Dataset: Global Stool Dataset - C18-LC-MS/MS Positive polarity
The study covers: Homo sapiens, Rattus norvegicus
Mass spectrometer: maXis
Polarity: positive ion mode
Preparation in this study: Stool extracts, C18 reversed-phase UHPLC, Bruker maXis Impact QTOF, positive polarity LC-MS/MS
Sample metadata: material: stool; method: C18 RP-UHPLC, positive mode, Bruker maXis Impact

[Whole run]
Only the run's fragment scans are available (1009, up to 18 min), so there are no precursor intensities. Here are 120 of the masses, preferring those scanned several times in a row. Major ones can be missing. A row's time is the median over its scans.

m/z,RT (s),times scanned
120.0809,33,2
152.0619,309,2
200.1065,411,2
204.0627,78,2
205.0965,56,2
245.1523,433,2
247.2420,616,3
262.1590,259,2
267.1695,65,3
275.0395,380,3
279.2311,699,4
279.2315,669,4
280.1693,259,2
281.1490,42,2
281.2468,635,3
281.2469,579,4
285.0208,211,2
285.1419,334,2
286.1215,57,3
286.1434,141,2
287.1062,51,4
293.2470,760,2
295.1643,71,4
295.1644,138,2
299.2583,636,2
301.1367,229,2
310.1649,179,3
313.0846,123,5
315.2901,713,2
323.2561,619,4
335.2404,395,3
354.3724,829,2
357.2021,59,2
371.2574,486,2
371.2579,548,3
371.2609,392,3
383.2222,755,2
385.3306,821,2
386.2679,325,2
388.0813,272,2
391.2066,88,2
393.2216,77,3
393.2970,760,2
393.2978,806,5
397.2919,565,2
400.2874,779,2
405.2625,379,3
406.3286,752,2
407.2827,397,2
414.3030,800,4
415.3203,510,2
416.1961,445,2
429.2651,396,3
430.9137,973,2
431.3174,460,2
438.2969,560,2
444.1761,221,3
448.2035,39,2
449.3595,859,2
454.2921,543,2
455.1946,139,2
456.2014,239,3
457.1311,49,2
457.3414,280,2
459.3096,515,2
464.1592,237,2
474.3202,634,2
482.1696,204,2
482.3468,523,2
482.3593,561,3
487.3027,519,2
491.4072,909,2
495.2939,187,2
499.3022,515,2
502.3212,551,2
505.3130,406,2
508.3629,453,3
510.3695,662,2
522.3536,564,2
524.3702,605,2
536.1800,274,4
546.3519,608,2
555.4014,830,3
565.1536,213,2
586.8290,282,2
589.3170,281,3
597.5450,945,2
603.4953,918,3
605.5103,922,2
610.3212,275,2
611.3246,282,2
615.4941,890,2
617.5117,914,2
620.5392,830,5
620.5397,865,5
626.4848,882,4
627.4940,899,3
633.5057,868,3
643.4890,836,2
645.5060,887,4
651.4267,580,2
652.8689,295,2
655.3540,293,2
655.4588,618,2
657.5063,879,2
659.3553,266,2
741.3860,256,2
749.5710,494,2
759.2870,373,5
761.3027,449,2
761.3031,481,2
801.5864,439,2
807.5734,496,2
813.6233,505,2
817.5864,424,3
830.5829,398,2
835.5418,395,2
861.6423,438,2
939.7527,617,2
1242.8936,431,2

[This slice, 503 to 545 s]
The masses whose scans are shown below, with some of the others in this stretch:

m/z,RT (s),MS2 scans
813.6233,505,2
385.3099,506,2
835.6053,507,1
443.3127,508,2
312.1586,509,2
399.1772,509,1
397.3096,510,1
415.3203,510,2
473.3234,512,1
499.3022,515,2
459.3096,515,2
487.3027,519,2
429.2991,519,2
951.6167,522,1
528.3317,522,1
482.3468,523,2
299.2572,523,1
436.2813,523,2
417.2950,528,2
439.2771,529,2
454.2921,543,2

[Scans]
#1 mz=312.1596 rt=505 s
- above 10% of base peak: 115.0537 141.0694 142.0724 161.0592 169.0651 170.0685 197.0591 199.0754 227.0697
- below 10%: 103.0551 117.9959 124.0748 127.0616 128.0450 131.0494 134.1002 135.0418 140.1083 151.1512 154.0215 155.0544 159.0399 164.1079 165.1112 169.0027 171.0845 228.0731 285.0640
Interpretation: Composition C19H22NO3+; not identified further.
Fragment ions:
  m/z 115.0537 C9H7+ loss of C10H15NO3
  m/z 124.0748 C7H10NO+ loss of C12H12O2
  m/z 131.0494 C9H7O+ loss of C10H15NO2
  m/z 141.0694 C11H9+ loss of C8H13NO3
  m/z 161.0592 C10H9O2+ loss of C9H13NO
  m/z 169.0651 C12H9O+ loss of C7H13NO2
  m/z 197.0591 C13H9O2+ loss of C6H13NO
  m/z 199.0754 C13H11O2+ loss of C6H11NO
  m/z 227.0697 C14H11O3+ loss of C5H11N

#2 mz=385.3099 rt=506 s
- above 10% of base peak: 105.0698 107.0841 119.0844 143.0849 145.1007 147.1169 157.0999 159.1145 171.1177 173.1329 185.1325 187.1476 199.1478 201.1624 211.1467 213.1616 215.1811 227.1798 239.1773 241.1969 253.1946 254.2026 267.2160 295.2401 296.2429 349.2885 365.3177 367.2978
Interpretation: Ion C26H41O2+, likely [M+H-2H2O]+ of C26H44O4; structure open. Class: Steroids and steroid derivatives. This scan alone may not settle the call.
Fragment ions:
  m/z 105.0698 C8H9+
  m/z 119.0844 C9H11+
  m/z 143.0849 C11H11+
  m/z 145.1007 C11H13+
  m/z 147.1169 C11H15+
  m/z 157.0999 C12H13+
  m/z 173.1329 C13H17+
  m/z 185.1325 C14H17+
  m/z 187.1476 C14H19+ loss of C12H22O2
  m/z 199.1478 C15H19+ loss of C11H22O2
  m/z 201.1624 C15H21+ loss of C11H20O2
  m/z 211.1467 C16H19+ loss of C10H22O2
  m/z 227.1798 C17H23+ loss of C9H18O2
  m/z 239.1773 C18H23+ loss of C8H18O2
  m/z 253.1946 C19H25+ loss of C7H16O2
  m/z 254.2026 C19H26+•
  m/z 295.2401 C22H31+ loss of C4H10O2
  m/z 349.2885 C26H37+ loss of 2 H2O
  m/z 367.2978 C26H39O+ loss of H2O
Possible structures for C26H44O4 [M+H-2H2O]+ (probability):
  CCC(=O)CCC(C)C1CCC2C3C(O)CC4CC(O)CCC4(C)C3CC(O)C12C (0.41)
  CC(=O)CCC(C)C1CCC2C3C(O)CC4(C)CC(O)CCC4(C)C3CC(O)C12C (0.05)
  none of these (0.54)

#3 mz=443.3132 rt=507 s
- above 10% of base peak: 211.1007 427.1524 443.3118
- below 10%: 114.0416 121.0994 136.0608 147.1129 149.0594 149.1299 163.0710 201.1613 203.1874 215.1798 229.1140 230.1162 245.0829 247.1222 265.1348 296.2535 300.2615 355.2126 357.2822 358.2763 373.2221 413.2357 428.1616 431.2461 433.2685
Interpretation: Ion formula probably C26H44NaO4+.

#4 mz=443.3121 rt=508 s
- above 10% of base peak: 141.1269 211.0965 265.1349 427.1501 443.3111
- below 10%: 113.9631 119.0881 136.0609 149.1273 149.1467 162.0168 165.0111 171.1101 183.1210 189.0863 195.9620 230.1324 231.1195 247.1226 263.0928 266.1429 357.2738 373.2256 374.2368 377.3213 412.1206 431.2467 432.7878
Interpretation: Small ions: 149.1273 C6H17N2O2+. No confident formula. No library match.

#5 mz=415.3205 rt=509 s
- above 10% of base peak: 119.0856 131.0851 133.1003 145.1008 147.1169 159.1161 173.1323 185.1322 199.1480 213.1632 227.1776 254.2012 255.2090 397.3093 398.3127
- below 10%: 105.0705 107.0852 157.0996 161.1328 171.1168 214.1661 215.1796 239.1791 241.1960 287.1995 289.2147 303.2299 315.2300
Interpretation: [M+H-2H2O]+, C27H46O5, C1(O)CCC2(C)C(C1)CC(O)C1C2CC(O)C2(C)C(C(C)CCCC(C)C(=O)O)CCC12, trihydroxycholestanoic acid [level 2].
Fragment ions:
  m/z 105.0705 C8H9+
  m/z 107.0852 C8H11+
  m/z 119.0856 C9H11+
  m/z 131.0851 C10H11+
  m/z 133.1003 C10H13+
  m/z 145.1008 C11H13+
  m/z 147.1169 C11H15+
  m/z 159.1161 C12H15+
  m/z 161.1328 C12H17+
  m/z 171.1168 C13H15+
  m/z 173.1323 C13H17+
  m/z 185.1322 C14H17+
  m/z 199.1480 C15H19+
  m/z 213.1632 C16H21+
  m/z 215.1796 C16H23+
  m/z 227.1776 C17H23+ loss of C10H20O3
  m/z 239.1791 C18H23+ loss of C9H20O3
  m/z 254.2012 C19H26+•
  m/z 255.2090 C19H27+ loss of C8H16O3
  m/z 287.1995 C19H27O2+ loss of C8H16O
  m/z 289.2147 C19H29O2+ loss of C8H14O
  m/z 303.2299 C20H31O2+ loss of C7H12O
  m/z 315.2300 C21H31O2+ loss of C6H12O
  m/z 397.3093 C27H41O2+ loss of H2O

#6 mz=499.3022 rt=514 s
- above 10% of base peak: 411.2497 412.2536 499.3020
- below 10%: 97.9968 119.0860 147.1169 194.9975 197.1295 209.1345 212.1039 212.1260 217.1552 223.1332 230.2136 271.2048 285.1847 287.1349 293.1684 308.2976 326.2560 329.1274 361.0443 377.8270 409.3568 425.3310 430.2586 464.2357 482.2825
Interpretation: Ion formula probably C28H44NaO6+.
Fragment ions:
  m/z 119.0860 C9H11+
  m/z 147.1169 C11H15+
  m/z 217.1552 C13H22NaO+
  m/z 223.1332 C13H19O3+
  m/z 271.2048 C19H27O+
  m/z 285.1847 C19H25O2+
  m/z 326.2560 C21H35NaO+•
  m/z 499.3020 C28H44NaO6+ precursor

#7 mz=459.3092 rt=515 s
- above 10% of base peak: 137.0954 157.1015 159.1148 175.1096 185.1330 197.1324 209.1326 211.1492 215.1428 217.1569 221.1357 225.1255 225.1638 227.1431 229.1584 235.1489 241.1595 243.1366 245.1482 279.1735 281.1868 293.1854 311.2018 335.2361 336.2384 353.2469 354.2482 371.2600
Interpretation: Composition C28H43O5+; not identified further.

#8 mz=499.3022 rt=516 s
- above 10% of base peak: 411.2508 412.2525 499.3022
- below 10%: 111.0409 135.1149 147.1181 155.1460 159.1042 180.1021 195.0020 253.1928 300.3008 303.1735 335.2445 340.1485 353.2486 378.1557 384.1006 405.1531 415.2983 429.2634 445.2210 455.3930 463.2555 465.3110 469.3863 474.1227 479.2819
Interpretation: Ion formula probably C28H44NaO6+.
Fragment ions:
  m/z 111.0409 C4H8NaO2+
  m/z 353.2486 C24H33O2+
  m/z 429.2634 C26H37O5+
  m/z 499.3022 C28H44NaO6+ precursor

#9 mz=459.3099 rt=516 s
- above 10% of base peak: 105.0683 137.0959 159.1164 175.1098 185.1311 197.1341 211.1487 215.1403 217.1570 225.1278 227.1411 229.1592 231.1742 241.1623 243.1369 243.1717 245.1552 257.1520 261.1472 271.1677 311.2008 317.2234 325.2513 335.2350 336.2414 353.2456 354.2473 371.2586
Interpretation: Composition C28H43O5+; not identified further.
Fragment ions:
  m/z 137.0959 C9H13O+
  m/z 159.1164 C12H15+
  m/z 185.1311 C14H17+
  m/z 211.1487 C16H19+
  m/z 217.1570 C15H21O+
  m/z 225.1278 C16H17O+
  m/z 227.1411 C16H19O+
  m/z 229.1592 C16H21O+
  m/z 231.1742 C16H23O+
  m/z 243.1369 C16H19O2+
  m/z 257.1520 C17H21O2+
  m/z 261.1472 C16H21O3+ loss of C12H22O2
  m/z 271.1677 C18H23O2+ loss of C10H20O3
  m/z 311.2008 C21H27O2+ loss of C7H16O3
  m/z 325.2513 C23H33O+ loss of C5H10O4
  m/z 353.2456 C24H33O2+ loss of C4H10O3
  m/z 371.2586 C24H35O3+ loss of C4H8O2

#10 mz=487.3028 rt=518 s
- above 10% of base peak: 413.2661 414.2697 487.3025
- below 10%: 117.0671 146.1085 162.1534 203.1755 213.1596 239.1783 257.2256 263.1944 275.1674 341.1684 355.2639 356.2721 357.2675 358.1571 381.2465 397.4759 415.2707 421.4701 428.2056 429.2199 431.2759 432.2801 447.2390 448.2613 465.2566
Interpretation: Ion C27H44NaO6+, likely [M+Na]+ of C27H44O6; structure open.
Fragment ions:
  m/z 355.2639 C24H35O2+
  m/z 487.3025 C27H44NaO6+ precursor

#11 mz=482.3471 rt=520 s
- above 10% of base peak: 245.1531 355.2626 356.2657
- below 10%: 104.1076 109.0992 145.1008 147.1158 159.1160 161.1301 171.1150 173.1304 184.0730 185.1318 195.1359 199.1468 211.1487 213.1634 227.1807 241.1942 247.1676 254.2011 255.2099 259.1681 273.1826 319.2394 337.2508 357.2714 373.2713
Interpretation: Appears at about the same time as scan 10, and together they fit one molecule, C27H44O6, as [M+Na]+ there and [M+NH4]+ here. So this ion is probably C27H48NO6+.
Fragment ions:
  m/z 145.1008 C11H13+
  m/z 147.1158 C11H15+
  m/z 159.1160 C12H15+
  m/z 213.1634 C16H21+
  m/z 245.1531 C16H21O2+
  m/z 247.1676 C16H23O2+
  m/z 259.1681 C17H23O2+
  m/z 319.2394 C24H31+
  m/z 337.2508 C24H33O+
  m/z 355.2626 C24H35O2+
  m/z 373.2713 C24H37O3+
Possible structures for C27H44O6 [M+NH4]+ (probability):
  CCC(=O)OC1CCC2(C)C(C1)CC(O)C1C2CC(O)C2(C)C(C(C)CCC(=O)O)CCC12 (in silico) (0.15)
  CC(CCC(=O)O)C1CCC2C3C(O)CC4CC(OCC5CO5)CCC4(C)C3CC(O)C12C (0.04)
  none of these (0.81)

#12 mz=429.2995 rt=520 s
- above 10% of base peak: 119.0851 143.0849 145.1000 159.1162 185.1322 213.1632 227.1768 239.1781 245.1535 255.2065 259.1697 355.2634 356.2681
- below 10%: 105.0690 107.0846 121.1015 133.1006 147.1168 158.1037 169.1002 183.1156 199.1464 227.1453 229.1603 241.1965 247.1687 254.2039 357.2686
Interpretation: Ion C27H41O4+, likely [M+H-2H2O]+ of C27H44O6; structure open. Class: Steroids and steroid derivatives.
Fragment ions:
  m/z 105.0690 C8H9+
  m/z 107.0846 C8H11+
  m/z 119.0851 C9H11+
  m/z 121.1015 C9H13+
  m/z 133.1006 C10H13+
  m/z 143.0849 C11H11+
  m/z 145.1000 C11H13+
  m/z 147.1168 C11H15+
  m/z 159.1162 C12H15+
  m/z 169.1002 C13H13+
  m/z 183.1156 C14H15+
  m/z 185.1322 C14H17+
  m/z 199.1464 C15H19+
  m/z 213.1632 C16H21+
  m/z 239.1781 C18H23+ loss of C9H18O4
  m/z 245.1535 C16H21O2+ loss of C11H20O2
  m/z 247.1687 C16H23O2+ loss of C11H18O2
  m/z 259.1697 C17H23O2+ loss of C10H18O2
  m/z 355.2634 C24H35O2+ loss of C3H6O2
Possible structures for C27H44O6 [M+H-2H2O]+ (probability):
  CCC(=O)OC1CCC2(C)C(C1)CC(O)C1C2CC(O)C2(C)C(C(C)CCC(=O)O)CCC12 (in silico) (0.19)
  none of these (0.81)

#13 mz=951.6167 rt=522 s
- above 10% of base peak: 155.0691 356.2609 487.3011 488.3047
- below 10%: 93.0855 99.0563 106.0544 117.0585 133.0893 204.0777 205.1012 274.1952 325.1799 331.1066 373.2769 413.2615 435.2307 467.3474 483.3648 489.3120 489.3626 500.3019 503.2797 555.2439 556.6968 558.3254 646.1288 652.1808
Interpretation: Appears at about the same time as scan 10, and the two masses fit one molecule, C27H44O6, as [M+Na]+ there and [2M+Na]+ here. So this ion is probably C54H88NaO12+.
Fragment ions:
  m/z 155.0691 C8H11O3+
  m/z 205.1012 C16H13+
  m/z 325.1799 C21H25O3+
  m/z 467.3474 C29H48NaO3+
  m/z 555.2439 C27H39O12+

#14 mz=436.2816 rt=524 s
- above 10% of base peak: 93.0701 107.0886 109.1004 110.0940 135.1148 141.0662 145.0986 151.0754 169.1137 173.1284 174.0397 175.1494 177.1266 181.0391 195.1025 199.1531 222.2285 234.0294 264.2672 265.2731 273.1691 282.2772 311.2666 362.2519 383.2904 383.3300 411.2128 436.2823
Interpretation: Likely the lipid CerP 21:1;O2 (C21H42NO6P, [M+H]+).

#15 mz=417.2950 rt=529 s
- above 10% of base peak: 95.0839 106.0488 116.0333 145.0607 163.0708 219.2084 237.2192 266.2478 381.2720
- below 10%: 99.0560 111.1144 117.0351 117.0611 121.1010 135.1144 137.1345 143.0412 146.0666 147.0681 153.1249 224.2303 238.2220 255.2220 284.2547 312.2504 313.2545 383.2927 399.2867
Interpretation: Ion C21H41N2O6+, likely [M+H]+ of C21H40N2O6; structure open. Class: Carboxylic acids and derivatives.
Fragment ions:
  m/z 99.0560 C4H7N2O+
  m/z 106.0488 C3H8NO3+
  m/z 116.0333 C4H6NO3+
  m/z 121.1010 C9H13+
  m/z 145.0607 C5H9N2O3+
  m/z 163.0708 C5H11N2O4+
  m/z 237.2192 C16H29O+ loss of C5H12N2O5
  m/z 266.2478 C17H32NO+ loss of C4H9NO5
  m/z 312.2504 C18H34NO3+ loss of C3H7NO3
  m/z 381.2720 C21H37N2O4+ loss of 2 H2O
  m/z 399.2867 C21H39N2O5+ loss of H2O
Possible structures for C21H40N2O6 [M+H]+ (probability):
  CCCCCCCCCCCCCC(O)CC(=O)NCC(=O)NC(CO)C(=O)O (in silico) (0.15)
  CC(C)CCCCCCCCCCC(O)CC(=O)NCC(=O)NC(CO)C(=O)O (in silico) (0.06)
  none of these (0.79)

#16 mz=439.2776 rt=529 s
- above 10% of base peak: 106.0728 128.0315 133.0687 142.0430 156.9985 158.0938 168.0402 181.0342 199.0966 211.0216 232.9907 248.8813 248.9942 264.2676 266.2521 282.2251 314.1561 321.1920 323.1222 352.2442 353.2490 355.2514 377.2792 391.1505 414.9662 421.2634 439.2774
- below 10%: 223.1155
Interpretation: Elutes with scan 15, and together they fit one molecule, C21H40N2O6, as [M+H]+ there and [M+Na]+ here. So this ion is probably C21H40N2NaO6+.

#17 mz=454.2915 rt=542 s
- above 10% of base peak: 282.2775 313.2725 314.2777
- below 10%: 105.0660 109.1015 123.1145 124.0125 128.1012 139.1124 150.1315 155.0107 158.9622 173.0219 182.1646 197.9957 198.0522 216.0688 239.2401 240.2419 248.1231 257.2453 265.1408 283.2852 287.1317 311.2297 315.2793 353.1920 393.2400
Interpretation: Lipid: LPE 16:0 (C21H44NO7P, [M+H]+).
Fragment ions:
  m/z 155.0107 C3H8O5P+
  m/z 257.2453 C16H33O2+ loss of C5H12NO5P
  m/z 282.2775 C18H36NO+ loss of C3H9O6P
  m/z 313.2725 C19H37O3+ loss of C2H8NO4P

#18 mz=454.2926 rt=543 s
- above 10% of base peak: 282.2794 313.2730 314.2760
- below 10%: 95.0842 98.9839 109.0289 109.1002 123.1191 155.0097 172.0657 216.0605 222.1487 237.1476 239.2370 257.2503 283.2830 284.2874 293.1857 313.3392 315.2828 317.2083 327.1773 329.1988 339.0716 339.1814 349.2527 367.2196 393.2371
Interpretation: lysophosphatidylethanolamine; LPE 16:0; C21H44NO7P; [M+H]+.
Fragment ions:
  m/z 239.2370 C16H31O+
  m/z 282.2794 C18H36NO+ loss of C3H9O6P
  m/z 313.2730 C19H37O3+ loss of C2H8NO4P
  m/z 393.2371 C19H38O6P+ loss of C2H7NO

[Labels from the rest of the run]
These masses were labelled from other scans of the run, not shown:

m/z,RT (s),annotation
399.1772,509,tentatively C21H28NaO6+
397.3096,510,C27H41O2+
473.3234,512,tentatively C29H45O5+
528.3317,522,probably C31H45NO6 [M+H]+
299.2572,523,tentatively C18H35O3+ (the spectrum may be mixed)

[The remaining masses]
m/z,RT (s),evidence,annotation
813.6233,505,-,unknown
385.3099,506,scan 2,probably C26H44O4 [M+H-2H2O]+
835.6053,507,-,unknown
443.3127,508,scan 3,tentatively C26H44NaO4+
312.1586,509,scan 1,C19H22NO3+
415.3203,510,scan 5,"putatively trihydroxycholestanoic acid, C27H46O5 [M+H-2H2O]+"
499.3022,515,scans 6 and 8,tentatively C28H44NaO6+
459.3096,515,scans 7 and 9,probably C28H43O5+
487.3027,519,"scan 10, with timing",probably [M+Na]+ of the molecule that gives 482.3468 (C27H44O6)
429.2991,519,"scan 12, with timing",probably [M+H-2H2O]+ of the molecule that gives 482.3468 (C27H44O6)
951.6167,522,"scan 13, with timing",probably [2M+Na]+ of the molecule that gives 482.3468 (C27H44O6)
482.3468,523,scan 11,probably C27H44O6 [M+NH4]+
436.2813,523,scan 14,"likely CerP 21:1;O2, C21H42NO6P [M+H]+"
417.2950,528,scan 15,probably C21H40N2O6 [M+H]+
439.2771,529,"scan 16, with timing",probably [M+Na]+ of the molecule that gives 417.2950 (C21H40N2O6)
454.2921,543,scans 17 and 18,"LPE 16:0, C21H44NO7P [M+H]+"

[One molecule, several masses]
- At 523 s, 4 masses probably come from one molecule, C27H44O6: 482.3468 [M+NH4]+, 487.3027 [M+Na]+, 429.2991 [M+H-2H2O]+ and 951.6167 [2M+Na]+.
- At 528 s, 2 masses probably come from one molecule, C21H40N2O6: 417.2950 [M+H]+ and 439.2771 [M+Na]+.